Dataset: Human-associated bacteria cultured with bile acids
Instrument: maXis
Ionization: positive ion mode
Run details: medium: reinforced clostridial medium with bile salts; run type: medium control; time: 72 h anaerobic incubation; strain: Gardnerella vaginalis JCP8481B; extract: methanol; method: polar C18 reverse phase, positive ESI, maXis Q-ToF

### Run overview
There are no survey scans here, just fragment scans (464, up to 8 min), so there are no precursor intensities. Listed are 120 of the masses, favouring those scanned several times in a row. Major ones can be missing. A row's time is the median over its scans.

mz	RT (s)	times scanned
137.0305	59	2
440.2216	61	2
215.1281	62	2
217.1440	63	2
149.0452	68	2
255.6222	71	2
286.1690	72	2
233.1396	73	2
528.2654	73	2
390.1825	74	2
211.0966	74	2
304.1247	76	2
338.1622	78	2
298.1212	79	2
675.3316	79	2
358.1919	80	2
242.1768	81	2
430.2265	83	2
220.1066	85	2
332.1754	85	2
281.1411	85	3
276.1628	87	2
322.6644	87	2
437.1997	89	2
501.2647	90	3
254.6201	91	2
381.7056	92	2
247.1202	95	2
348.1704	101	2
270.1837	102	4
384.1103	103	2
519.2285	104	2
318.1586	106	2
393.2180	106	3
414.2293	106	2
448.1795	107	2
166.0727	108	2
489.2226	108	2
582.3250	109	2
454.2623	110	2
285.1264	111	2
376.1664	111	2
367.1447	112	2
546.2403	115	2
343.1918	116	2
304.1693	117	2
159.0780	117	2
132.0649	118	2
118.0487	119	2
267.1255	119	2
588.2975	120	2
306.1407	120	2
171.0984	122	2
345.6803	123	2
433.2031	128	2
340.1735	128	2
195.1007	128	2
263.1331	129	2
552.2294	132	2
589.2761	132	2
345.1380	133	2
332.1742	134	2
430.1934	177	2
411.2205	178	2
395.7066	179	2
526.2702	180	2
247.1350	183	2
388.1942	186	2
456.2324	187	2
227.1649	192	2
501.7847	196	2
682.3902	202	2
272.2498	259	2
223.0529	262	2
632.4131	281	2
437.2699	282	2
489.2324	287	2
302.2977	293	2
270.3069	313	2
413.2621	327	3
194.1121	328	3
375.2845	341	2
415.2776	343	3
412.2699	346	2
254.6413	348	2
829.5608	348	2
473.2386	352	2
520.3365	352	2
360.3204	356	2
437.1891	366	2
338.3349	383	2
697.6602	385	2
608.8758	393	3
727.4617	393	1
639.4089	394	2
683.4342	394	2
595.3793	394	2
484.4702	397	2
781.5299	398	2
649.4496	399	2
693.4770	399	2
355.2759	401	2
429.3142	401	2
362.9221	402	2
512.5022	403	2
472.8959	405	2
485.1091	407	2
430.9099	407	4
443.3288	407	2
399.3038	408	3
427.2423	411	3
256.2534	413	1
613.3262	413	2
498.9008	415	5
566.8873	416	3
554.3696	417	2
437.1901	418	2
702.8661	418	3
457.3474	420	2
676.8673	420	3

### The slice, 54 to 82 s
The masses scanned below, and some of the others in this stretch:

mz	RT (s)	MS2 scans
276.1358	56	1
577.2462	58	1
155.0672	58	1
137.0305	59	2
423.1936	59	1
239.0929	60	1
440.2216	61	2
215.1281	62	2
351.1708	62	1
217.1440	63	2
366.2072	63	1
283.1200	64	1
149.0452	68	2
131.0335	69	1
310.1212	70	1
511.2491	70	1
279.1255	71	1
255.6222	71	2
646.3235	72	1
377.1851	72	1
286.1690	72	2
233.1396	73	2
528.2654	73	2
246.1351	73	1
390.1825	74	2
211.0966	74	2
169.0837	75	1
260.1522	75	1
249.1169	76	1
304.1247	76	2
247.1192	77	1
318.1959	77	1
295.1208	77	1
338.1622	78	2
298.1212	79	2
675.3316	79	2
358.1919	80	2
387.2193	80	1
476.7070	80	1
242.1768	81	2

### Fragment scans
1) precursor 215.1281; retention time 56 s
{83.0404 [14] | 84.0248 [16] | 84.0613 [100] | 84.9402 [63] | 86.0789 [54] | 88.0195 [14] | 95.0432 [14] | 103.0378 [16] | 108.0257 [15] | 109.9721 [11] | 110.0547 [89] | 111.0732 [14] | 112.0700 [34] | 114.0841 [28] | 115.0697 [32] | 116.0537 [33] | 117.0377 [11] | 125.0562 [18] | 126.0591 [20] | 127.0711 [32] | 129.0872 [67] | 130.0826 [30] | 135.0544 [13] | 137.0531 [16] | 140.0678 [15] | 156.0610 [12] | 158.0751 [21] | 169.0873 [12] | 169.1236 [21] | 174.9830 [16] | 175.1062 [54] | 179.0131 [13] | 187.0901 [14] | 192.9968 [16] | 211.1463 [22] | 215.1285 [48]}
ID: Precursor loses CH2O2 to 169.1236, C2H6O to 169.0873.

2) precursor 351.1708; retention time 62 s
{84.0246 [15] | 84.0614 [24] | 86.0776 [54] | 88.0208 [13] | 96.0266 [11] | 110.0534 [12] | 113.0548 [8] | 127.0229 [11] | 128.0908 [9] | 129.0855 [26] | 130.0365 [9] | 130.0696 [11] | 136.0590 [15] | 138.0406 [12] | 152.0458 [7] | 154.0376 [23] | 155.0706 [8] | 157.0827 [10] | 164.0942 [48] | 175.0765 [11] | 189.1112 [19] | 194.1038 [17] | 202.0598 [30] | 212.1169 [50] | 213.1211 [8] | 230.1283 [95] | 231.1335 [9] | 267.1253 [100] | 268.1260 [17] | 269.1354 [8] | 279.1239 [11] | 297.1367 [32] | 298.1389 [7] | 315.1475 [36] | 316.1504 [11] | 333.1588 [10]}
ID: Precursor loses H2O to 333.1588. By mass alone: 155.0706 C8H11O3+.

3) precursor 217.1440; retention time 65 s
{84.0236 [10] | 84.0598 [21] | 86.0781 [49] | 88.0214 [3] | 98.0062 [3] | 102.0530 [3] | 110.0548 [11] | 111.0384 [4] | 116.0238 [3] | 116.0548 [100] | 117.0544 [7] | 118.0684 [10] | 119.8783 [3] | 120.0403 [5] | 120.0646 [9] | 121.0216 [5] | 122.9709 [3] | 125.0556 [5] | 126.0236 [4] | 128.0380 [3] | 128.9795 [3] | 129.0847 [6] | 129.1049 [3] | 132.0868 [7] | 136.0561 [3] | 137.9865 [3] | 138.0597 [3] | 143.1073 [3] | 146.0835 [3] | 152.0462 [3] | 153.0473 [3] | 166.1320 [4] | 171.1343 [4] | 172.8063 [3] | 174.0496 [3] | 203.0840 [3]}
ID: By mass alone: 117.0544 C5H9O3+.

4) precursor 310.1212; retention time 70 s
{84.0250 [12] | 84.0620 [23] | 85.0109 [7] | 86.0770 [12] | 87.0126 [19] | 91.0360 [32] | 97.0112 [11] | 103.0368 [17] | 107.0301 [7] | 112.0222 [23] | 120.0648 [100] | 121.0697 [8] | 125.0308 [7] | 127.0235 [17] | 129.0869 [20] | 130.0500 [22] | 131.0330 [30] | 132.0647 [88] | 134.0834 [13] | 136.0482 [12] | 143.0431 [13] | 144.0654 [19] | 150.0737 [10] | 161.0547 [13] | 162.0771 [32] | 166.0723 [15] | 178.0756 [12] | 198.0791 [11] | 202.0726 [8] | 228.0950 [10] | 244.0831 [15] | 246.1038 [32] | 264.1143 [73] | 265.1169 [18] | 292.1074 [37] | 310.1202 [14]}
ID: Precursor loses CH2O2 to 264.1143, CH2O2 + H2O to 246.1038. By mass alone: 144.0654 C6H10NO3+, 132.0647 C5H10NO3+, 130.0500 C5H8NO3+, 120.0648 C4H10NO3+.

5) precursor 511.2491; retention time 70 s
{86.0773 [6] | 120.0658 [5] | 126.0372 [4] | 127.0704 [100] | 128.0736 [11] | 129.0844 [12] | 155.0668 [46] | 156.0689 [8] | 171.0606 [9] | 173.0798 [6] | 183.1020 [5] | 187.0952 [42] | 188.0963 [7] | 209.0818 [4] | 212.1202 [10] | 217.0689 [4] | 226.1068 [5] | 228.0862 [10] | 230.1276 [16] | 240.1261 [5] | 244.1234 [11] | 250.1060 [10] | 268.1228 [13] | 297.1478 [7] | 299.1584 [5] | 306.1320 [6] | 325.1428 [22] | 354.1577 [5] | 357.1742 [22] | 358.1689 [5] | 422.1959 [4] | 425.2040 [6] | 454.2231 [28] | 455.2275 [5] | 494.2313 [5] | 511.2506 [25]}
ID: Ion C22H35N6O8+, likely [M+H]+ of C22H34N6O8; structure open. Confidence 0.81. Class: Polypeptides. A better scan would help confirm this.
Assigned peaks:
  m/z 120.0658 C4H10NO3+
  m/z 171.0606 C3H11N2O6+
  m/z 183.1020 C10H15O3+
  m/z 226.1068 C11H16NO4+
  m/z 228.0862 C10H14NO5+
  m/z 357.1742 C10H25N6O8+
  m/z 425.2040 C19H29N4O7+ loss of C3H6N2O
  m/z 511.2506 C22H35N6O8+ precursor
Possible structures for C22H34N6O8 [M+H]+ (probability):
  CC(NC(=O)C1CCCN1C(=O)CNC(=O)C1CC(O)CN1C(=O)C1CCCN1C(=O)CN)C(=O)O 45%
  other 55%

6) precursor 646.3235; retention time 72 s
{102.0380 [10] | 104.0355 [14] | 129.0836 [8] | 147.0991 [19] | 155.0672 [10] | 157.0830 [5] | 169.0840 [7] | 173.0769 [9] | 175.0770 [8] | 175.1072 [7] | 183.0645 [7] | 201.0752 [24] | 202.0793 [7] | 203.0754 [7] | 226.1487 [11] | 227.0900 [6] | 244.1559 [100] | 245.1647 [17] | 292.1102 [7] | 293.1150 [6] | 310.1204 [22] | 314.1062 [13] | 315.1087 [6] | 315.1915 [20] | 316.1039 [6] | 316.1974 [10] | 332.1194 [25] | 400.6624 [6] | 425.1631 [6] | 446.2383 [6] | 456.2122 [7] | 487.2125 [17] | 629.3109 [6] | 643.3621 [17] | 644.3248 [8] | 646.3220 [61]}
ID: [M+H]+ of C27H47N7O9S; a weak lead is CSCCC(NC(=O)C(C)NC(=O)C(N)CCC(=O)O)C(=O)NC(C)C(=O)N1CCCC1C(=O)NC(CCCCN)C(=O)O or something close to it. Confidence 0.62. Class: Polypeptides. A better scan would help confirm this.
Assigned peaks:
  m/z 102.0380 C4H8NS+
  m/z 175.1072 C7H15N2O3+
  m/z 183.0645 C9H11O4+
  m/z 244.1559 C13H18N5+
  m/z 245.1647 C15H21N2O+
  m/z 316.1974 C13H26N5O4+
  m/z 425.1631 C21H29O7S+
  m/z 646.3220 C27H48N7O9S+ precursor

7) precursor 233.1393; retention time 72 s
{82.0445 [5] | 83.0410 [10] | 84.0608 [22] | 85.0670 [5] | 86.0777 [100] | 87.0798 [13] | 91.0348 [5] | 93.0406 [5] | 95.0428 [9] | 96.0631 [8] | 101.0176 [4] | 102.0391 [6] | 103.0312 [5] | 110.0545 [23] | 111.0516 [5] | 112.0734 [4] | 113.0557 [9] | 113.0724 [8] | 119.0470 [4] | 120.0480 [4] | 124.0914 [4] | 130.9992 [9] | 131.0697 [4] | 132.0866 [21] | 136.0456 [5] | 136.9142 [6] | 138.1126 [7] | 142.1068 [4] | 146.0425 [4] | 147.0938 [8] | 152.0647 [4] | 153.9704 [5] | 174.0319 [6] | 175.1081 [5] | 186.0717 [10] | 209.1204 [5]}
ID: Ion formula probably C12H17N4O+. Another ion of the same compound would help confirm this. Some main peaks are unassigned, so the spectrum may be mixed.

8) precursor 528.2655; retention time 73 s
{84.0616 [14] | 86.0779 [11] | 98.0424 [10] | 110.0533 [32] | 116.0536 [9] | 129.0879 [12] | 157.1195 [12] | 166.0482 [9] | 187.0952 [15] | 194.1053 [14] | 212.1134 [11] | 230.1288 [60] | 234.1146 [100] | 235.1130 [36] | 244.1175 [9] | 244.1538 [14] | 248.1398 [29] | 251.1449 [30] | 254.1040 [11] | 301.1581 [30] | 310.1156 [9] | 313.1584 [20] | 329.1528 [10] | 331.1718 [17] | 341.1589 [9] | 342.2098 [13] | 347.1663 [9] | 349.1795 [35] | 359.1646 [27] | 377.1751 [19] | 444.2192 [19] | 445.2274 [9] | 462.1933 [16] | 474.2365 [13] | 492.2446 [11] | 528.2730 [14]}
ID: Ion C23H38N5O9+, likely [M+H]+ of C23H37N5O9; structure open. A better scan would help confirm this. Confidence 0.73.
Assigned peaks:
  m/z 194.1053 C10H14N2O2+•
  m/z 230.1288 C13H16N3O+
  m/z 234.1146 C16H14N2+•
  m/z 235.1130 C17H15O+
  m/z 244.1175 C11H18NO5+
  m/z 244.1538 C12H22NO4+
  m/z 248.1398 C13H18N3O2+
  m/z 254.1040 C13H12N5O+
  m/z 310.1156 C12H16N5O5+
  m/z 331.1718 C11H27N2O9+
  m/z 341.1589 C17H25O7+
  m/z 349.1795 C21H23N3O2+•
  m/z 377.1751 C22H23N3O3+•
  m/z 444.2192 C19H32N4O8+•
  m/z 445.2274 C19H33N4O8+ loss of C4H5NO
  m/z 474.2365 C23H32N5O6+ loss of 3 H2O
  m/z 492.2446 C23H34N5O7+ loss of 2 H2O
Possible structures for C23H37N5O9 [M+H]+ (probability):
  CC(C)CC(NCC(=O)C(O)C(O)C(O)CO)C(=O)NC(Cc1cnc[nH]1)C(=O)N1CCCC1C(=O)O (in silico) 12%
  other 88%

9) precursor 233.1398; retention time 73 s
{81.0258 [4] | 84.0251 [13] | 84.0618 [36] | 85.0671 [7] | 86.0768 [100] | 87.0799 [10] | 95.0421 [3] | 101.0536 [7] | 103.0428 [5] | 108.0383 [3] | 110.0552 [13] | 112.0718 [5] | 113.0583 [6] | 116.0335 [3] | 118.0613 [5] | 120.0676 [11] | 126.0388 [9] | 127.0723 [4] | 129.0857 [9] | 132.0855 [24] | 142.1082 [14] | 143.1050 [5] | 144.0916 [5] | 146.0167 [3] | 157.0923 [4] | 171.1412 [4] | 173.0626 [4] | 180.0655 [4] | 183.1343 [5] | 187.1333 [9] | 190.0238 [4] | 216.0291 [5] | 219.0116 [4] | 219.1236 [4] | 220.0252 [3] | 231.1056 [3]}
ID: Ion formula probably C12H17N4O+. Another ion of the same compound would help confirm this. Some main peaks are unassigned, so the spectrum may be mixed.

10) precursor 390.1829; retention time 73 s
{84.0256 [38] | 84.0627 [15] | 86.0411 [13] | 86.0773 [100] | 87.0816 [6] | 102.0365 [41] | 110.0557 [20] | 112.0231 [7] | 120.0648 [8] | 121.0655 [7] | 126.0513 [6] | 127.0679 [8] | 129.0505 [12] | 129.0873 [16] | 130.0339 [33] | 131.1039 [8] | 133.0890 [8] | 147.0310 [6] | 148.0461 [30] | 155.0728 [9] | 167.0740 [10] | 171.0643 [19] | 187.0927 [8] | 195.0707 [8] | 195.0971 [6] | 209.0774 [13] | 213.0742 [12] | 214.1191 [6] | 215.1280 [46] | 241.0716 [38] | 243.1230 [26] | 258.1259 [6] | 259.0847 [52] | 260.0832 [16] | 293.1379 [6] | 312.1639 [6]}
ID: By mass alone: 121.0655 C8H9O+, 120.0648 C4H10NO3+.

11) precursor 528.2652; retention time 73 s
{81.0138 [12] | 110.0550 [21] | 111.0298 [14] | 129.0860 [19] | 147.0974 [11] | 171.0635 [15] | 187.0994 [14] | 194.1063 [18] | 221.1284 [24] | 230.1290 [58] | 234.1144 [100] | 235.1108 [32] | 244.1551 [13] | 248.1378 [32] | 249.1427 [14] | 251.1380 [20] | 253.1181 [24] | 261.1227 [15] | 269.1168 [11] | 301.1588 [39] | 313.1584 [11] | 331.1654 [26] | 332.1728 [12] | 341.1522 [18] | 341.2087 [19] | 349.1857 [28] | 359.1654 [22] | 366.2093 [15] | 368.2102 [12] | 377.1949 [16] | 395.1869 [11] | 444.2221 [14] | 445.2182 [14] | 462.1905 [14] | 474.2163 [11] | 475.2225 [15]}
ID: Ion C23H38N5O9+, likely [M+H]+ of C23H37N5O9; structure open. A better scan would help confirm this. Confidence 0.74.
Assigned peaks:
  m/z 171.0635 C6H9N3O3+•
  m/z 187.0994 C12H13NO+•
  m/z 221.1284 C12H17N2O2+
  m/z 230.1290 C13H16N3O+
  m/z 234.1144 C16H14N2+•
  m/z 235.1108 C17H15O+
  m/z 248.1378 C13H18N3O2+
  m/z 251.1380 C13H19N2O3+
  m/z 253.1181 C12H17N2O4+
  m/z 261.1227 C14H17N2O3+
  m/z 269.1168 C17H17O3+
  m/z 331.1654 C18H23N2O4+
  m/z 332.1728 C16H22N5O3+
  m/z 341.2087 C17H29N2O5+
  m/z 445.2182 C20H33N2O9+ loss of C3H5N3
Possible structures for C23H37N5O9 [M+H]+ (probability):
  CC(C)CC(NCC(=O)C(O)C(O)C(O)CO)C(=O)NC(Cc1cnc[nH]1)C(=O)N1CCCC1C(=O)O (in silico) 12%
  other 88%

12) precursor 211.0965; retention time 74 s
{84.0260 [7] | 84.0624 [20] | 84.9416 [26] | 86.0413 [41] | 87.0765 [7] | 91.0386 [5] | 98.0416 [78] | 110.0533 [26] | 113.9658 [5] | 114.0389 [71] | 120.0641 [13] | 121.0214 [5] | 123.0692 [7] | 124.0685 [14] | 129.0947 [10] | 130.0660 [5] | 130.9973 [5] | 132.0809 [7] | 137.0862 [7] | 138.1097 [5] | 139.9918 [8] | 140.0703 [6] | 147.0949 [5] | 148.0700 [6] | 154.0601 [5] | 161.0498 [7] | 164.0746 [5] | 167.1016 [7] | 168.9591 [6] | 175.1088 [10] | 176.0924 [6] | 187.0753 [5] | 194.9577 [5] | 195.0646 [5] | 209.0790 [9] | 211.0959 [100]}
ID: By mass alone: 132.0809 C9H10N+, 130.0660 C9H8N+, 91.0386 C3H7O3+.

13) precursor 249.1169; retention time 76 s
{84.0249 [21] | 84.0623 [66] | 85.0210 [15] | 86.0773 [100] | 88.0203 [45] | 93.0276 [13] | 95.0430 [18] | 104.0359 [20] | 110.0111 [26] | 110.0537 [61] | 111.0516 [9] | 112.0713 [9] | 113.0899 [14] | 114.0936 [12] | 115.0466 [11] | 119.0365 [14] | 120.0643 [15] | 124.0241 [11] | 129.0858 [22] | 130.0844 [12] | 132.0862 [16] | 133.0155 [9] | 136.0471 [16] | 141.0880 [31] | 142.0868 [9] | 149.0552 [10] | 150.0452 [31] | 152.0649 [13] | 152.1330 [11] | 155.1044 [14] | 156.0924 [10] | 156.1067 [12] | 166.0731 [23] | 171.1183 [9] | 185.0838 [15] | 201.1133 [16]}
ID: Precursor loses CH4S to 201.1133.

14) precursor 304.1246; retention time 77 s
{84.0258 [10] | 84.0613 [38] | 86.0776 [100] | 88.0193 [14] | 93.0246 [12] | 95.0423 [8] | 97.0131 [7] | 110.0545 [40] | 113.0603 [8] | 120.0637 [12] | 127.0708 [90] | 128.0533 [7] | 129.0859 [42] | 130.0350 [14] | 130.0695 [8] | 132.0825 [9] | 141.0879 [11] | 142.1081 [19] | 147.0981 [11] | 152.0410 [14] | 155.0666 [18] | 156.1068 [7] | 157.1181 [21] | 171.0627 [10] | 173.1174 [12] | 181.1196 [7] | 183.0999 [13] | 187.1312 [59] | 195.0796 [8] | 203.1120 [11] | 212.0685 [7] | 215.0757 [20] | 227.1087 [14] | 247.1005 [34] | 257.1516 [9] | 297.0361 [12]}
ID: By mass alone: 142.1081 C5H12N5+.

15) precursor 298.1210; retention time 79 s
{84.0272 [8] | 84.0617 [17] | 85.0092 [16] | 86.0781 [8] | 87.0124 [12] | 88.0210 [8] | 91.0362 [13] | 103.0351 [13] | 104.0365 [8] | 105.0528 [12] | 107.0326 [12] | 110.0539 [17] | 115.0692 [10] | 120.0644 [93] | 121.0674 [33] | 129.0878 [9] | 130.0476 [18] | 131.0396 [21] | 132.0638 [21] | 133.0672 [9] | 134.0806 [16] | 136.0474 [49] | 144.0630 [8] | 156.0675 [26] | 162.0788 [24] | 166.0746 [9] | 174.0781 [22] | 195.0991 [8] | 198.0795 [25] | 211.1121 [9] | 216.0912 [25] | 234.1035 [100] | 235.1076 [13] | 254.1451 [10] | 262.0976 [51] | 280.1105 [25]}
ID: Precursor loses H2O to 280.1105. By mass alone: 134.0806 C5H12NO3+.

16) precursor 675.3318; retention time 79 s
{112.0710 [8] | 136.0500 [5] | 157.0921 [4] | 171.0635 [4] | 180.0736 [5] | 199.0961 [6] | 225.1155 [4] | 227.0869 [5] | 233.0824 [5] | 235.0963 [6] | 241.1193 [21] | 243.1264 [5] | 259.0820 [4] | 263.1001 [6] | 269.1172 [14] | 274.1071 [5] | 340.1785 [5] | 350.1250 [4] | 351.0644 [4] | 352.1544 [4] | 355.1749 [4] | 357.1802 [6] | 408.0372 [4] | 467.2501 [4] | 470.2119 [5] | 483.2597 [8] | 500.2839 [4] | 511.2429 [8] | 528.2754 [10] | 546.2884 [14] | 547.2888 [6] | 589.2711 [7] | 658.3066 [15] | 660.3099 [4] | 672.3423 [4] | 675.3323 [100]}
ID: Ion C27H47N8O12+, likely [M+H]+ of C27H46N8O12; structure open. A better scan would help confirm this. Confidence 0.79.
Assigned peaks:
  m/z 136.0500 C6H6N3O+
  m/z 199.0961 C10H15O4+
  m/z 225.1155 C15H15NO+•
  m/z 233.0824 C14H9N4+
  m/z 235.0963 C13H15O4+
  m/z 269.1172 C17H17O3+
  m/z 408.0372 C9H10N7O12+
  m/z 511.2429 C24H31N8O5+
  m/z 546.2884 C22H40N7O9+
  m/z 658.3066 C27H44N7O12+ loss of NH3
  m/z 675.3323 C27H47N8O12+ precursor
Possible structures for C27H46N8O12 [M+H]+ (probability):
  CC(C)CC(NC(=O)C(CCC(=O)O)NC(=O)C(N)CCCN=C(N)N)C(=O)NC(CCC(=O)O)C(=O)NC(CCC(=O)O)C(=O)O 12%
  CCC(C)C(NC(=O)C(CCC(=O)O)NC(=O)C(N)CCCNC(=N)N)C(=O)NC(CCC(=O)O)C(=O)NC(CCC(=O)O)C(=O)O (in silico) 3%
  other 85%

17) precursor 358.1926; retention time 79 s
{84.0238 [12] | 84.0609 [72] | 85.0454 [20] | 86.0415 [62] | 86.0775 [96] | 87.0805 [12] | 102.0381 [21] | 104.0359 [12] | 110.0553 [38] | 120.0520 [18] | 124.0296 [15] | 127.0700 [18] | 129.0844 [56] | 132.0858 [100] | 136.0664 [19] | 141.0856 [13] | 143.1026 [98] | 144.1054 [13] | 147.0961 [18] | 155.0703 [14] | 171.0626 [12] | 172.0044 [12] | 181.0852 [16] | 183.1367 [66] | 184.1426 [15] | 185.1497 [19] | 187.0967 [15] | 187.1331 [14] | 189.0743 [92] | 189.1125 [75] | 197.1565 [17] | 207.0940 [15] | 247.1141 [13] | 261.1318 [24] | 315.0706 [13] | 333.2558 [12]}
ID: Not annotated.

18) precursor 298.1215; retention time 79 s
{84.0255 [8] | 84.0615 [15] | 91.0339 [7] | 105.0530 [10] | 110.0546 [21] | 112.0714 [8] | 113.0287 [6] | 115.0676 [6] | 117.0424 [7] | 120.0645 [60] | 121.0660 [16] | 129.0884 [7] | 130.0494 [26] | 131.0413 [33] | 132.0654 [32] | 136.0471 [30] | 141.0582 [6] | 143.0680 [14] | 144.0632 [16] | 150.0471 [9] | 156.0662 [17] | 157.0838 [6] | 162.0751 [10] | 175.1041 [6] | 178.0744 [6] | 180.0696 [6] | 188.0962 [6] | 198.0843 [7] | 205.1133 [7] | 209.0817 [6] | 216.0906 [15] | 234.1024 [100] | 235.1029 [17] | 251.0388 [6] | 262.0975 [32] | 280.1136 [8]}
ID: By mass alone: 156.0662 C7H10NO3+, 132.0654 C5H10NO3+, 130.0494 C5H8NO3+, 120.0645 C4H10NO3+.

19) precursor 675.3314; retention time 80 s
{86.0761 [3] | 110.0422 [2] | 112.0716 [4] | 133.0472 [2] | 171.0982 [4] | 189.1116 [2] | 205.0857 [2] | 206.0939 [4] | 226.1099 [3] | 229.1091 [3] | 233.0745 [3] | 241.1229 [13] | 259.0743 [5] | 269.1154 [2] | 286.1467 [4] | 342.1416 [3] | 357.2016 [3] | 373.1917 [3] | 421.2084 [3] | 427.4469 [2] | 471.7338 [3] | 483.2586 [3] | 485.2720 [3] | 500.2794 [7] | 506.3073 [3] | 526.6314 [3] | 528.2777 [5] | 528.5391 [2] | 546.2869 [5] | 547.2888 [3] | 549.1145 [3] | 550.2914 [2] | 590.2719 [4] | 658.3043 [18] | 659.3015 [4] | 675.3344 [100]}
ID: Ion C27H47N8O12+, likely [M+H]+ of C27H46N8O12; structure open. A better scan would help confirm this. Confidence 0.78.
Assigned peaks:
  m/z 189.1116 C9H17O4+
  m/z 205.0857 C12H13O3+
  m/z 206.0939 C12H14O3+•
  m/z 229.1091 C12H13N4O+
  m/z 241.1229 C16H17O2+
  m/z 269.1154 C13H13N6O+
  m/z 342.1416 C13H20N5O6+
  m/z 500.2794 C20H42N3O11+
  m/z 546.2869 C22H40N7O9+
  m/z 658.3043 C27H44N7O12+ loss of NH3
  m/z 659.3015 C26H43N8O12+ loss of CH4
  m/z 675.3344 C27H47N8O12+ precursor
Possible structures for C27H46N8O12 [M+H]+ (probability):
  CC(C)CC(NC(=O)C(CCC(=O)O)NC(=O)C(N)CCCN=C(N)N)C(=O)NC(CCC(=O)O)C(=O)NC(CCC(=O)O)C(=O)O 12%
  CCC(C)C(NC(=O)C(CCC(=O)O)NC(=O)C(N)CCCNC(=N)N)C(=O)NC(CCC(=O)O)C(=O)NC(CCC(=O)O)C(=O)O (in silico) 3%
  other 85%

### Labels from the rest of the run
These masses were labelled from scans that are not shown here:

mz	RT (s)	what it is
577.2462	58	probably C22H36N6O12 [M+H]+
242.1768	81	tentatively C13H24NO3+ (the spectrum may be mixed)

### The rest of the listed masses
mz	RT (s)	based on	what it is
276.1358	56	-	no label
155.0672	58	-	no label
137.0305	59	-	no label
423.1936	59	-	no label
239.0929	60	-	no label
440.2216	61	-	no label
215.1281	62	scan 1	no label
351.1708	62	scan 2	no label
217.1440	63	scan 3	no label
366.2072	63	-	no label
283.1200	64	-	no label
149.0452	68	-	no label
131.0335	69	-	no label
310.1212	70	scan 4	no label
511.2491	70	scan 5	probably C22H34N6O8 [M+H]+
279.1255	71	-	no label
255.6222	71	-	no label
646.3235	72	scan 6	tentatively CSCCC(NC(=O)C(C)NC(=O)C(N)CCC(=O)O)C(=O)NC(C)C(=O)N1CCCC1C(=O)NC(CCCCN)C(=O)O or an isomer, C27H47N7O9S [M+H]+
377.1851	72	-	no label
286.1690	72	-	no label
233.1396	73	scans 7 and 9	tentatively C12H17N4O+ (the spectrum may be mixed)
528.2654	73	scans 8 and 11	probably C23H37N5O9 [M+H]+
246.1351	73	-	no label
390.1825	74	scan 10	no label
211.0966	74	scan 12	no label
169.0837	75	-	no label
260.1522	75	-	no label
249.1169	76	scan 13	no label
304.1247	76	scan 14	no label
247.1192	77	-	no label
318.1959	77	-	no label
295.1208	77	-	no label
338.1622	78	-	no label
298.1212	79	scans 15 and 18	no label
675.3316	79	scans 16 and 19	probably C27H46N8O12 [M+H]+
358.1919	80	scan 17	no label
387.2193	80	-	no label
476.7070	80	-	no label